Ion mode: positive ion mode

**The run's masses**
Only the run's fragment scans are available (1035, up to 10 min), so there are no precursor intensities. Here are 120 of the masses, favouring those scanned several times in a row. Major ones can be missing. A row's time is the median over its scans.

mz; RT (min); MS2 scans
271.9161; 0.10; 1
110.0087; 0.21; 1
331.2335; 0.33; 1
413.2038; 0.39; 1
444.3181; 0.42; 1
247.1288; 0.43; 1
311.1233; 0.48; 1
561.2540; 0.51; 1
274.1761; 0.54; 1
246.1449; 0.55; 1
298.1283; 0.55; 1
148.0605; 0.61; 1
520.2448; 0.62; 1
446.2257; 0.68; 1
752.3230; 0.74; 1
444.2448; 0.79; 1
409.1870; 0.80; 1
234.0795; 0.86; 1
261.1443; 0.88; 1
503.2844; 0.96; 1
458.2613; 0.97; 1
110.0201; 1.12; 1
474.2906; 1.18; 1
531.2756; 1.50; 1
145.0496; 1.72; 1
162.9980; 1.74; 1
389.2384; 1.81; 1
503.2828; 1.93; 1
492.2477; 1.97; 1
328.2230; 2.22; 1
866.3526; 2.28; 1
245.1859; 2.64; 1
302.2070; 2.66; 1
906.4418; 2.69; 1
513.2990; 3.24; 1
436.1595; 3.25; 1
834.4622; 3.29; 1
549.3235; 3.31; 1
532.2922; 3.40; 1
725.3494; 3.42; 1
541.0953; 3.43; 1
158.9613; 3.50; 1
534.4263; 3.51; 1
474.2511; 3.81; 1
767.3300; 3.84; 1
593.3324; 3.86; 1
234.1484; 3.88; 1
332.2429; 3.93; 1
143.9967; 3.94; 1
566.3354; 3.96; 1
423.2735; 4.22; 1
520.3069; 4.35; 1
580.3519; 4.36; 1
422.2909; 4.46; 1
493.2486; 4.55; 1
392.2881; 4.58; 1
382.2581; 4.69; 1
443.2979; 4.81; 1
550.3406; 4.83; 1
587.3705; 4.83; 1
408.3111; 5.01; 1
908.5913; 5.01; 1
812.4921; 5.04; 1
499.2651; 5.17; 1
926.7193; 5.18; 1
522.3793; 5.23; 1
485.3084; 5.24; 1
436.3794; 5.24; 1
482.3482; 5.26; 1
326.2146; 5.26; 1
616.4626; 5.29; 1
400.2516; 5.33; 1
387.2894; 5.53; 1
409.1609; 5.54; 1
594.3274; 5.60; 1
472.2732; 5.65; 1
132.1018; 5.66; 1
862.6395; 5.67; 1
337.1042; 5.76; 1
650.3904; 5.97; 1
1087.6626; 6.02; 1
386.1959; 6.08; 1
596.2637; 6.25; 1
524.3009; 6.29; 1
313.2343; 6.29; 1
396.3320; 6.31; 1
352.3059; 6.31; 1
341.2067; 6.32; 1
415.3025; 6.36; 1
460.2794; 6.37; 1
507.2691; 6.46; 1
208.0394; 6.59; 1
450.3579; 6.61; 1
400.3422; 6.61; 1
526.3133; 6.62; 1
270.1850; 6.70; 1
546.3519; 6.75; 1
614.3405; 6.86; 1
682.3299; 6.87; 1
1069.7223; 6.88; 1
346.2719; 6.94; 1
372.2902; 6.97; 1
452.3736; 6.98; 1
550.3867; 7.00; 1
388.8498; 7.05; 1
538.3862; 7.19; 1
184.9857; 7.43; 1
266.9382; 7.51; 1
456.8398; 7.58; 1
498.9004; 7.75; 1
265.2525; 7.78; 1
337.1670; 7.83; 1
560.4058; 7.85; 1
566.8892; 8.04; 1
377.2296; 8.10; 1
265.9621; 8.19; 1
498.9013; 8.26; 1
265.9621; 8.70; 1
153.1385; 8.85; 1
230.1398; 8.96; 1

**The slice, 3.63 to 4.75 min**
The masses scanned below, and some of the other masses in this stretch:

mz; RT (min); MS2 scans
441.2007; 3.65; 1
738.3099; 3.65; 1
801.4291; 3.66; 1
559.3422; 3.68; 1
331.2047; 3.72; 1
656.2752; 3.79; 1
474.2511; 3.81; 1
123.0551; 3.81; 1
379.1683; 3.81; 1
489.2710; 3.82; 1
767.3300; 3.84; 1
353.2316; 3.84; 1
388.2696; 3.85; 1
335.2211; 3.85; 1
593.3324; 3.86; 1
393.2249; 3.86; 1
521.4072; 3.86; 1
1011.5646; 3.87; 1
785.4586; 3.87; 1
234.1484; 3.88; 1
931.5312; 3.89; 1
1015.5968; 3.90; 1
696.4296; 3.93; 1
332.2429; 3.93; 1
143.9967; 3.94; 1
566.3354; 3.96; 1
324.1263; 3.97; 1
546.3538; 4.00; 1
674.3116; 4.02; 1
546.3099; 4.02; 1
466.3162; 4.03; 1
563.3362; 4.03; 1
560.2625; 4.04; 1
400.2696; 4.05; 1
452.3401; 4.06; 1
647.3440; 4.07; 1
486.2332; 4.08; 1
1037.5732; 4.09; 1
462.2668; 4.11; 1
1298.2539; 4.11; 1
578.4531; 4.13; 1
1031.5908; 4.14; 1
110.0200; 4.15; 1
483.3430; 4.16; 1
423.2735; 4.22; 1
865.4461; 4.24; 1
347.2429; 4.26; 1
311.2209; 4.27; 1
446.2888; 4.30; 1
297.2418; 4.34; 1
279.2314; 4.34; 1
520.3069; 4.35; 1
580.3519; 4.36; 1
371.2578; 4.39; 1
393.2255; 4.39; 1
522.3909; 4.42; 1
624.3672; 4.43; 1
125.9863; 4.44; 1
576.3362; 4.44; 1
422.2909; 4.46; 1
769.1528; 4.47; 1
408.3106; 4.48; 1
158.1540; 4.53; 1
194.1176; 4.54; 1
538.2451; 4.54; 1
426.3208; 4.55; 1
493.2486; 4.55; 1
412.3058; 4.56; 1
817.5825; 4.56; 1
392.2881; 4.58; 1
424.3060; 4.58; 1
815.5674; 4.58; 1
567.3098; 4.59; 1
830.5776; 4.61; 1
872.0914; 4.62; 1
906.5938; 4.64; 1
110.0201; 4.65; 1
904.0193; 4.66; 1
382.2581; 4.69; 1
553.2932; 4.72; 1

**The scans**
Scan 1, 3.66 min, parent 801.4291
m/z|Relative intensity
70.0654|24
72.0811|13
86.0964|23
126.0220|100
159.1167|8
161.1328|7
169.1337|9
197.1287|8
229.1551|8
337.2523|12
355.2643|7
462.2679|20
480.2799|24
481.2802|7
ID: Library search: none. No formula scored well. By mass alone: 169.1337 C9H17N2O+, 159.1167 C12H15+, 86.0964 C5H12N+, 72.0811 C4H10N+, 70.0654 C4H8N+. Commonly read as 86.0964 (leucine or isoleucine immonium), 70.0654 (proline immonium), though other structures fit.

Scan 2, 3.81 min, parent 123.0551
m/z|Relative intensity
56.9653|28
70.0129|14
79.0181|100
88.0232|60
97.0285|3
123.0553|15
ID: Likely formula C6H6N2O ([M+H]+, ion C6H7N2O+).

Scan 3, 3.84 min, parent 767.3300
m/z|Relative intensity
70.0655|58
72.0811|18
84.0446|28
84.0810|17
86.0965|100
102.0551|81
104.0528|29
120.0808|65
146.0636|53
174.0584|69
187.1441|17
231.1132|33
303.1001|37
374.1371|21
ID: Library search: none. No formula scored well. By mass alone: 120.0808 C8H10N+, 102.0551 C4H8NO2+, 86.0965 C5H12N+, 84.0446 C4H6NO+, 70.0655 C4H8N+. Commonly read as 120.0808 (phenylalanine immonium), 86.0965 (leucine or isoleucine immonium), 84.0446 (glutamate or glutamine fragment), though other structures fit.

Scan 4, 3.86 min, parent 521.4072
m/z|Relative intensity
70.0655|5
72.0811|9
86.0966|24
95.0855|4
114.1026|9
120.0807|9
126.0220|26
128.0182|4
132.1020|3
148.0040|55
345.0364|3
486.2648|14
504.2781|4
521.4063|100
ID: Likely formula C29H52N4O4 ([M+H]+, ion C29H53N4O4+). Estimated probability 0.77. Class: Steroids and steroid derivatives. A better scan would help confirm this.
Chance of each structure for C29H52N4O4 [M+H]+:
0.18 CC(CCC(=O)NCCCCNC(=N)N)C1CCC2C3C(O)C(O)C4CC(O)CCC4(C)C3CCC12C (in silico)
0.82 not listed

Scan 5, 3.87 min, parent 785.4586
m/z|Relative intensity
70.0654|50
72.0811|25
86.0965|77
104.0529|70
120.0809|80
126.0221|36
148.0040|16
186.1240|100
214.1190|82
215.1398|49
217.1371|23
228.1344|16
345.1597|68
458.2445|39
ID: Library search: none. No formula scored well. By mass alone: 120.0809 C8H10N+, 86.0965 C5H12N+, 72.0811 C4H10N+, 70.0654 C4H8N+. Commonly read as 120.0809 (phenylalanine immonium), 86.0965 (leucine or isoleucine immonium), 70.0654 (proline immonium), though other structures fit.

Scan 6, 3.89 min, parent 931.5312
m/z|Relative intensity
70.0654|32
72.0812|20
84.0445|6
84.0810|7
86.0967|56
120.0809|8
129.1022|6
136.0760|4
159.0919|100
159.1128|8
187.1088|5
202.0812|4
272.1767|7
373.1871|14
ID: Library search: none. No formula scored well. By mass alone: 159.1128 C7H15N2O2+, 159.0919 C10H11N2+, 86.0967 C5H12N+, 72.0812 C4H10N+, 70.0654 C4H8N+. Commonly read as 159.0919 (tryptophan immonium), 86.0967 (leucine or isoleucine immonium), 70.0654 (proline immonium), though other structures fit.

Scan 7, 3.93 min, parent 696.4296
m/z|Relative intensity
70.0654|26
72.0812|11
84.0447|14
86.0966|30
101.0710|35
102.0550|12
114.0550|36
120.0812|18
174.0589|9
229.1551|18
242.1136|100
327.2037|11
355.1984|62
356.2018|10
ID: Best ion formula, uncertain: C33H58N7O9+. Estimated probability 0.69.

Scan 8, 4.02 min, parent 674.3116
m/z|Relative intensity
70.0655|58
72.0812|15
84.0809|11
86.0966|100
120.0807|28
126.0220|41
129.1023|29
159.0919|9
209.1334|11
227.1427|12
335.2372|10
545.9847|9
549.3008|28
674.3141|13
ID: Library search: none. No formula scored well. By mass alone: 129.1023 C6H13N2O+, 120.0807 C8H10N+, 86.0966 C5H12N+, 72.0812 C4H10N+, 70.0655 C4H8N+. Commonly read as 120.0807 (phenylalanine immonium), 86.0966 (leucine or isoleucine immonium), 70.0655 (proline immonium), though other structures fit.

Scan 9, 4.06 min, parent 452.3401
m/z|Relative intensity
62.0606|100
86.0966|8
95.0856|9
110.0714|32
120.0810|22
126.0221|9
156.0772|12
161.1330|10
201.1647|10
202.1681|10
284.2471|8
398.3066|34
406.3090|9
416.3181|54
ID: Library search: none. No formula scored well. By mass alone: 161.1330 C12H17+, 156.0772 C6H10N3O2+, 120.0810 C8H10N+, 110.0714 C5H8N3+, 62.0606 C2H8NO+. Commonly read as 120.0810 (phenylalanine immonium), 110.0714 (histidine immonium), though other structures fit.

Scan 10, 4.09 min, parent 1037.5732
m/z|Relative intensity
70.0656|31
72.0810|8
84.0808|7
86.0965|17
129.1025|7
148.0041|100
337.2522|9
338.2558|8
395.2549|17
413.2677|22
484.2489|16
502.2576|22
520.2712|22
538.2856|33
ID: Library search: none. No formula scored well. By mass alone: 129.1025 C6H13N2O+, 86.0965 C5H12N+, 84.0808 C5H10N+, 72.0810 C4H10N+, 70.0656 C4H8N+. Commonly read as 86.0965 (leucine or isoleucine immonium), 70.0656 (proline immonium), though other structures fit.

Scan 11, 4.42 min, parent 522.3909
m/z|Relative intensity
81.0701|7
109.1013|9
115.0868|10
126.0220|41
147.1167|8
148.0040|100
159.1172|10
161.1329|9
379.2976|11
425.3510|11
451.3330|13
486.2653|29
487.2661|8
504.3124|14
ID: Likely formula C29H51N3O5 ([M+H]+, ion C29H52N3O5+). Estimated probability 0.85. Class: Steroids and steroid derivatives. A better scan would help confirm this.
Chance of each structure for C29H51N3O5 [M+H]+:
0.13 CC(CCC(=O)NCCCCNC(N)=O)C1CCC2C3C(O)C(O)C4CC(O)CCC4(C)C3CCC12C
0.03 CC(CCC(=O)NCCCCNC(N)=O)C1C(O)CC2C3C(O)CC4CC(O)CCC4(C)C3CCC21C (in silico)
0.84 not listed

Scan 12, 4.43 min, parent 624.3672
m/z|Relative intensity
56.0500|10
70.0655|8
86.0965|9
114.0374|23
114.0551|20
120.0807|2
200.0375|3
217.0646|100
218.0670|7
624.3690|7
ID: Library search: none. No formula scored well. By mass alone: 114.0551 C5H8NO2+, 86.0965 C5H12N+, 70.0655 C4H8N+, 56.0500 C3H6N+.

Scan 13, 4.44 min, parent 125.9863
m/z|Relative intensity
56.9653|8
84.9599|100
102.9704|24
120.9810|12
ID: Reads as calcium adduct ion (CaC3H4NO2+). Estimated probability 0.65.

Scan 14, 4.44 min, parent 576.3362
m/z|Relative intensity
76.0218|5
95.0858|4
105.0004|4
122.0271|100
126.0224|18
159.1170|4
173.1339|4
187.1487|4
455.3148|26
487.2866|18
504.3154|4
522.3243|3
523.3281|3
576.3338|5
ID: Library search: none. Formula candidates: C32H50NO6S+ 0.30.

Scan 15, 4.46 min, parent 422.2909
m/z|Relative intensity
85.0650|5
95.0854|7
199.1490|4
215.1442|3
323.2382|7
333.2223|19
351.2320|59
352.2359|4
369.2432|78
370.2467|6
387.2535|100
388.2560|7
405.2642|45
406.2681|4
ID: Tentatively 3a-7,12-diketo-cholanic-acid, CC(CCC(=O)O)C1CCC2C3C(=O)CC4CC(O)CCC4(C)C3CC(=O)C12C or a related isomer (C24H36O5, [M+NH4]+). Estimated probability 0.67. Class: Steroids and steroid derivatives.
Chance of each structure for C24H36O5 [M+NH4]+:
0.44 3a-7,12-diketo-cholanic-acid, CC(CCC(=O)O)C1CCC2C3C(=O)CC4CC(O)CCC4(C)C3CC(=O)C12C
0.56 not listed

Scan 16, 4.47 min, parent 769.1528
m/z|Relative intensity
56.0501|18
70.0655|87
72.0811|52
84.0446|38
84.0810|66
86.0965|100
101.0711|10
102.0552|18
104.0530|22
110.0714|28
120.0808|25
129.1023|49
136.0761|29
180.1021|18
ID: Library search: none. No formula scored well. By mass alone: 129.1023 C6H13N2O+, 86.0965 C5H12N+, 84.0810 C5H10N+, 72.0811 C4H10N+, 70.0655 C4H8N+. Commonly read as 86.0965 (leucine or isoleucine immonium), 84.0810 (lysine or pipecolate immonium), 70.0655 (proline immonium), though other structures fit.

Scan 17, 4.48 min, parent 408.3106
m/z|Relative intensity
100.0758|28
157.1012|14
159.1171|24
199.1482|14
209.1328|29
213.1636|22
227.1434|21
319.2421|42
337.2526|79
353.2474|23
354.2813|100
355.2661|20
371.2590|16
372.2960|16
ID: Likely formula C24H41NO4 ([M+H]+, ion C24H42NO4+). Estimated probability 0.90. Class: Steroids and steroid derivatives.
Chance of each structure for C24H41NO4 [M+H]+:
0.45 CC(CCC(N)=O)C1CCC2C3C(O)CC4CC(O)CCC4(C)C3CC(O)C12C
0.05 CC(CCC(=O)O)C1CCC2C3C(O)CC4CC(N)CCC4(C)C3CC(O)C12C
0.50 not listed

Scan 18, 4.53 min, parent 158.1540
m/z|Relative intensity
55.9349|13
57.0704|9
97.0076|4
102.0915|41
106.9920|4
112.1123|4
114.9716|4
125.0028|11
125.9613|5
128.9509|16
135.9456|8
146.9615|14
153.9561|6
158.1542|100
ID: Likely formula C9H19NO ([M+H]+, ion C9H20NO+).

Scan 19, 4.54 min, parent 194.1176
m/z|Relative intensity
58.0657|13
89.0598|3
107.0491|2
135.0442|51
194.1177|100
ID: [M]+ of C11H16NO2; best candidate, uncertain: (4-carboxyphenyl)methyl-trimethylazanium, C[N+](C)(C)Cc1ccc(C(=O)O)cc1. Estimated probability 0.58.
Chance of each structure for C11H16NO2 [M]+:
0.58 (4-carboxyphenyl)methyl-trimethylazanium, C[N+](C)(C)Cc1ccc(C(=O)O)cc1
0.06 (3-carboxyphenyl)methyl-trimethylazanium, C[N+](C)(C)Cc1cccc(C(=O)O)c1
0.36 not listed

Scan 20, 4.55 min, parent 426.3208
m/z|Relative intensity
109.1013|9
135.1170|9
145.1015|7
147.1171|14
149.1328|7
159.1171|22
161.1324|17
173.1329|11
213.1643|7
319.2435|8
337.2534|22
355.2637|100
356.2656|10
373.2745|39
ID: Likely Muricholic acid, CC(CCC(=O)O)C1CCC2C3C(O)C(O)C4CC(O)CCC4(C)C3CCC12C (C24H40O5, [M+NH4]+). Estimated probability 0.73. Class: Steroids and steroid derivatives.
Chance of each structure for C24H40O5 [M+NH4]+:
0.73 Muricholic acid, CC(CCC(=O)O)C1CCC2C3C(O)C(O)C4CC(O)CCC4(C)C3CCC12C
0.05 CC(CCC(=O)O)C1CCC2C3C(O)CC4CC(O)CCC4(C)C3C(O)CC12C
0.22 not listed

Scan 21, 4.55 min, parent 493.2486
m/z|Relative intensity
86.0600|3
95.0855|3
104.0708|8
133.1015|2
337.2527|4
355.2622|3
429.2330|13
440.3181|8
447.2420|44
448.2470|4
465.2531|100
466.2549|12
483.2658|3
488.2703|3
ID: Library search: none. Formula candidates: C24H37N4O5S+ 0.11. Precursor loses CO to 465.2531, CH2O2 + H2O to 429.2330. By mass alone: 104.0708 C4H10NO2+.

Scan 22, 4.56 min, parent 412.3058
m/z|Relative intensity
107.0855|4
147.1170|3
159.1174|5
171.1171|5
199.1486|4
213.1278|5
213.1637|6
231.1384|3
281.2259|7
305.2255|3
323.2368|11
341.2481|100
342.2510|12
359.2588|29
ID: [M+NH4]+ of C23H38O5; best candidate, uncertain: Norcholic acid, CC(CC(=O)O)C1CCC2C3C(O)CC4CC(O)CCC4(C)C3CC(O)C12C. Estimated probability 0.53. Class: Steroids and steroid derivatives.
Chance of each structure for C23H38O5 [M+NH4]+:
0.53 Norcholic acid, CC(CC(=O)O)C1CCC2C3C(O)CC4CC(O)CCC4(C)C3CC(O)C12C
0.08 CC(CCC(=O)O)C1CCC2C1C(O)CC1C2C(O)CC2CC(O)CCC21C
0.05 CC(CCC(=O)O)C1CCC2C3C(O)CC4CC(O)CCC4C3CC(O)C12C
0.04 Noravicholic acid, CC(CC(=O)O)C1C(O)CC2C3C(O)CC4CC(O)CCC4(C)C3CCC21C
0.04 CC(CCC(=O)O)C1C(O)CC2C1CCC1C2C(O)CC2CC(O)CCC21C
0.26 not listed

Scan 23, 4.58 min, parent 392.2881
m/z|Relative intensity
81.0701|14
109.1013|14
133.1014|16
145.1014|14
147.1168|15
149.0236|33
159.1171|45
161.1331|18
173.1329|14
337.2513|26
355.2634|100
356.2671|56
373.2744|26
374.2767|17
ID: Likely cholic acid, CC(CCC(=O)O)C1CCC2C3C(O)CC4CC(O)CCC4(C)C3CC(O)C12C or a close isomer (C24H40O5, [M+H-H2O]+). Estimated probability 0.77. Class: Steroids and steroid derivatives. The selected precursor is its M+1 isotope peak.

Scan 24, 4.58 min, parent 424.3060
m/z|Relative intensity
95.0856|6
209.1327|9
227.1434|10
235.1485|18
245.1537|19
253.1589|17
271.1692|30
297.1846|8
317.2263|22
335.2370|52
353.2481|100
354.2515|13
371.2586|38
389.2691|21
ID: [M+NH4]+ of C24H38O5; best candidate, uncertain: 7-Ketodeoxycholic acid, CC(CCC(=O)O)C1CCC2C3C(=O)CC4CC(O)CCC4(C)C3CC(O)C12C. Estimated probability 0.67. Class: Steroids and steroid derivatives.
Chance of each structure for C24H38O5 [M+NH4]+:
0.67 7-Ketodeoxycholic acid, CC(CCC(=O)O)C1CCC2C3C(=O)CC4CC(O)CCC4(C)C3CC(O)C12C
0.33 not listed

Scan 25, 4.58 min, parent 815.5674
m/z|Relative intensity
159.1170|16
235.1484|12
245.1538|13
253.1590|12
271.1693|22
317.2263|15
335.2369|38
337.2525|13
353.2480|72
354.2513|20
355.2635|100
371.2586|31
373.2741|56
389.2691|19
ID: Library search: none. No formula scored well. By mass alone: 159.1170 C12H15+.

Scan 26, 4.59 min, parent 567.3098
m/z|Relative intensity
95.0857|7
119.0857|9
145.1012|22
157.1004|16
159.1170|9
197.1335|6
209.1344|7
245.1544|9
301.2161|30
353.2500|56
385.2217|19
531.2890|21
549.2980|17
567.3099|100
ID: Best ion formula, uncertain: C29H47N2O7S+. Estimated probability 0.52.

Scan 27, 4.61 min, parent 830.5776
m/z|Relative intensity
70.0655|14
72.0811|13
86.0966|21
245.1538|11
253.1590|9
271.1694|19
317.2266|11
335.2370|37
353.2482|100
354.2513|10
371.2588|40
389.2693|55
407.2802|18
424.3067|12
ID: Elutes with scan 24, and the two masses fit one molecule, C24H38O5, as [M+NH4]+ there and [2M+NH4]+ here. Without that clue: Likely 3-Dehydrocholic acid, CC(CCC(=O)O)C1CCC2C3C(O)CC4CC(=O)CCC4(C)C3CC(O)C12C or a close isomer (C24H38O5, [2M+NH4]+). Estimated probability 0.81. Class: Steroids and steroid derivatives. This ion alone may not settle the call.

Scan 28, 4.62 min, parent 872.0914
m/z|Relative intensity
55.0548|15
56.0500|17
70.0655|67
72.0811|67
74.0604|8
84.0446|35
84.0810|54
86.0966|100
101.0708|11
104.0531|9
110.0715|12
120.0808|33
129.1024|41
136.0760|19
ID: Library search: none. No formula scored well. By mass alone: 129.1024 C6H13N2O+, 86.0966 C5H12N+, 84.0810 C5H10N+, 72.0811 C4H10N+, 70.0655 C4H8N+. Commonly read as 86.0966 (leucine or isoleucine immonium), 84.0810 (lysine or pipecolate immonium), 70.0655 (proline immonium), though other structures fit.

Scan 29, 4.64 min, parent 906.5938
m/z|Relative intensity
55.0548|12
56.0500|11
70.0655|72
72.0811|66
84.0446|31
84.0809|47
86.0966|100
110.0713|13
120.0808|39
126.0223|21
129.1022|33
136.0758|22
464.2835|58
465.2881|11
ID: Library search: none. No formula scored well. By mass alone: 120.0808 C8H10N+, 86.0966 C5H12N+, 84.0809 C5H10N+, 72.0811 C4H10N+, 70.0655 C4H8N+. Commonly read as 120.0808 (phenylalanine immonium), 86.0966 (leucine or isoleucine immonium), 84.0809 (lysine or pipecolate immonium), though other structures fit.

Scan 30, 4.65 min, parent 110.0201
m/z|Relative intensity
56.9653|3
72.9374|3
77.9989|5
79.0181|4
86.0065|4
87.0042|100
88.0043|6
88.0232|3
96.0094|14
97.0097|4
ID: Likely inorganic or metal-containing ion. A better scan would help confirm this. Estimated probability 0.90.

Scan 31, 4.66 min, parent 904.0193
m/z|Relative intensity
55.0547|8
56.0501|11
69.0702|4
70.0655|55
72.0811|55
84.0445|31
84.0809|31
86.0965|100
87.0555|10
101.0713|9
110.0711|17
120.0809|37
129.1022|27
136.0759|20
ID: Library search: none. No formula scored well. By mass alone: 120.0809 C8H10N+, 86.0965 C5H12N+, 84.0809 C5H10N+, 72.0811 C4H10N+, 70.0655 C4H8N+. Commonly read as 120.0809 (phenylalanine immonium), 86.0965 (leucine or isoleucine immonium), 84.0809 (lysine or pipecolate immonium), though other structures fit.

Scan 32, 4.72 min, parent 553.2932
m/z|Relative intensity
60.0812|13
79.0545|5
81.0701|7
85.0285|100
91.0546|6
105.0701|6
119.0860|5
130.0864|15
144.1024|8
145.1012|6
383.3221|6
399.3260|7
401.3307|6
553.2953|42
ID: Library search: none. Formula candidates: C28H45N2O7S+ 0.16. By mass alone: 144.1024 C7H14NO2+, 130.0864 C6H12NO2+, 85.0285 C4H5O2+, 81.0701 C6H9+, 60.0812 C3H10N+. Commonly read as 85.0285 (the acylcarnitine marker), though other structures fit.

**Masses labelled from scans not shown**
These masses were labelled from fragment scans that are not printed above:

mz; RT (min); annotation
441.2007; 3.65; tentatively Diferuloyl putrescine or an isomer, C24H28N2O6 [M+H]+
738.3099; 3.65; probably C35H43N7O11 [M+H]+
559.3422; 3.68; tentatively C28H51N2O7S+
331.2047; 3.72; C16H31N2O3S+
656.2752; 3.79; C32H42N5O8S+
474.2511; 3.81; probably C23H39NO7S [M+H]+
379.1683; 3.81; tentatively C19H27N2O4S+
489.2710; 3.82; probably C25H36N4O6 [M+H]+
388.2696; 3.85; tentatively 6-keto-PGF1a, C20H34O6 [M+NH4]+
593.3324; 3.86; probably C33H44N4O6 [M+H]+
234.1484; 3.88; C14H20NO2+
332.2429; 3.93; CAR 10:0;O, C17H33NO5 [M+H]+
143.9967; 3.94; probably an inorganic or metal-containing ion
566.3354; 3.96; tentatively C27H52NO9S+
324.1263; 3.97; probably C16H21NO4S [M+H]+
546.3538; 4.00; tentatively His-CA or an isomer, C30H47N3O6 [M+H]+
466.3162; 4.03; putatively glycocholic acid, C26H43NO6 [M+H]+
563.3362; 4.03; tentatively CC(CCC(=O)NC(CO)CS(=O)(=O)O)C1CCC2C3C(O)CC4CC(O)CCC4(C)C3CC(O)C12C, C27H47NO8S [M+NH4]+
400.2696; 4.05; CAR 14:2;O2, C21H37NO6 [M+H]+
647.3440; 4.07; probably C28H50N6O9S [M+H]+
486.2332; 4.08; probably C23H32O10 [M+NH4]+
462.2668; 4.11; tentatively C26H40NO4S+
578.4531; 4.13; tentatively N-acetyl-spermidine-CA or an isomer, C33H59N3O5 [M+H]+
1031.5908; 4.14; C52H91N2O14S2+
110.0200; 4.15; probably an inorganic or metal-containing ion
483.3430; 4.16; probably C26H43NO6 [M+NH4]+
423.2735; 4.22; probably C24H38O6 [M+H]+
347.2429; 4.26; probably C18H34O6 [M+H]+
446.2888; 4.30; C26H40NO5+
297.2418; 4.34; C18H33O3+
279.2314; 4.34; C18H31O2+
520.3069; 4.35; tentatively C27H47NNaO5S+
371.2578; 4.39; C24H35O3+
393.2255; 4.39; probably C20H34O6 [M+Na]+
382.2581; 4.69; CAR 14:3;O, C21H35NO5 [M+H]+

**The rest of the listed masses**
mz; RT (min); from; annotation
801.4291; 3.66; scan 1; unknown
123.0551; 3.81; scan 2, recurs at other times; probably C6H6N2O [M+H]+ (perhaps background, or a peak's tail)
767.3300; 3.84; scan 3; unknown
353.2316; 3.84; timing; probably [M+H-H2O]+ of the molecule that gives 388.2696 (tentatively 6-keto-PGF1a)
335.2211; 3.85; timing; probably [M+H-2H2O]+ of the molecule that gives 388.2696 (tentatively 6-keto-PGF1a)
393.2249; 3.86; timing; probably [M+Na]+ of the molecule that gives 388.2696 (tentatively 6-keto-PGF1a)
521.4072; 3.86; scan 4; probably C29H52N4O4 [M+H]+
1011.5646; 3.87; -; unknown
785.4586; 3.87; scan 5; unknown
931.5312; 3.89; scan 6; unknown
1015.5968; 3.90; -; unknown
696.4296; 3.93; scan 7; tentatively C33H58N7O9+
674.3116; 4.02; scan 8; unknown
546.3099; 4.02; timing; probably [M+H]+ of the molecule that gives 563.3362 (C27H47NO8S)
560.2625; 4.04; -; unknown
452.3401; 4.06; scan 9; unknown
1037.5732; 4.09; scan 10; unknown
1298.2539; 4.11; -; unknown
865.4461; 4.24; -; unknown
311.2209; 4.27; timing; probably [M+H-2H2O]+ of the molecule that gives 347.2429 (C18H34O6)
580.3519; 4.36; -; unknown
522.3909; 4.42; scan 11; probably C29H51N3O5 [M+H]+
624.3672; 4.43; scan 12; unknown
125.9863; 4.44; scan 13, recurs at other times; probably a calcium adduct ion (perhaps background, or a peak's tail)
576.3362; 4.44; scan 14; unknown
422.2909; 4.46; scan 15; tentatively 3a-7,12-diketo-cholanic-acid or an isomer, C24H36O5 [M+NH4]+
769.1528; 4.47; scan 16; unknown
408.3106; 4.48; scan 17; probably C24H41NO4 [M+H]+
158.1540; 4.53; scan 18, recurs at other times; probably C9H19NO [M+H]+ (perhaps background, or a peak's tail)
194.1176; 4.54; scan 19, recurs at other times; tentatively (4-carboxyphenyl)methyl-trimethylazanium, C11H16NO2 [M]+, usually a lab contaminant (perhaps background, or a peak's tail)
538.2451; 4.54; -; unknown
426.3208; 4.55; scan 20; likely Muricholic acid, C24H40O5 [M+NH4]+
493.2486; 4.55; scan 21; unknown
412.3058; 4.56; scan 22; tentatively Norcholic acid, C23H38O5 [M+NH4]+
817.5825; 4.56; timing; probably [2M+H]+ of the molecule that gives 426.3208 (likely Muricholic acid)
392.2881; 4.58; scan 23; perhaps an isotope peak of C24H39O4+
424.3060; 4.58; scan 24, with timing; tentatively 7-Ketodeoxycholic acid, C24H38O5 [M+NH4]+, though it may just be [M+NH4]+ of the molecule that gives 830.5776 (likely 3-Dehydrocholic acid or an isomer)
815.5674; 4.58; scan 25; unknown
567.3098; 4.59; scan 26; tentatively C29H47N2O7S+
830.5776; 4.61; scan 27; likely 3-Dehydrocholic acid or an isomer, C24H38O5 [2M+NH4]+
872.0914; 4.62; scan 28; unknown
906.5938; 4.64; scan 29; unknown
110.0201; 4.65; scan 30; probably an inorganic or metal-containing ion
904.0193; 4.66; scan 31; unknown
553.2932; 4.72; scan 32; unknown

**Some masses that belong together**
- At 3.85 min, 4 masses probably come from one molecule, tentatively 6-keto-PGF1a (C20H34O6): 388.2696 [M+NH4]+, 393.2249 [M+Na]+, 353.2316 [M+H-H2O]+ and 335.2211 [M+H-2H2O]+.
- At 4.03 min, 2 masses probably come from one molecule, tentatively CC(CCC(=O)NC(CO)CS(=O)(=O)O)C1CCC2C3C(O)CC4CC(O)CCC4(C)C3CC(O)C12C (C27H47NO8S): 563.3362 [M+NH4]+ and 546.3099 [M+H]+.
- At 4.26 min, 2 masses probably come from one molecule, C18H34O6: 347.2429 [M+H]+ and 311.2209 [M+H-2H2O]+.
- At 4.55 min, 2 masses probably come from one molecule, likely Muricholic acid (C24H40O5): 426.3208 [M+NH4]+ and 817.5825 [2M+H]+.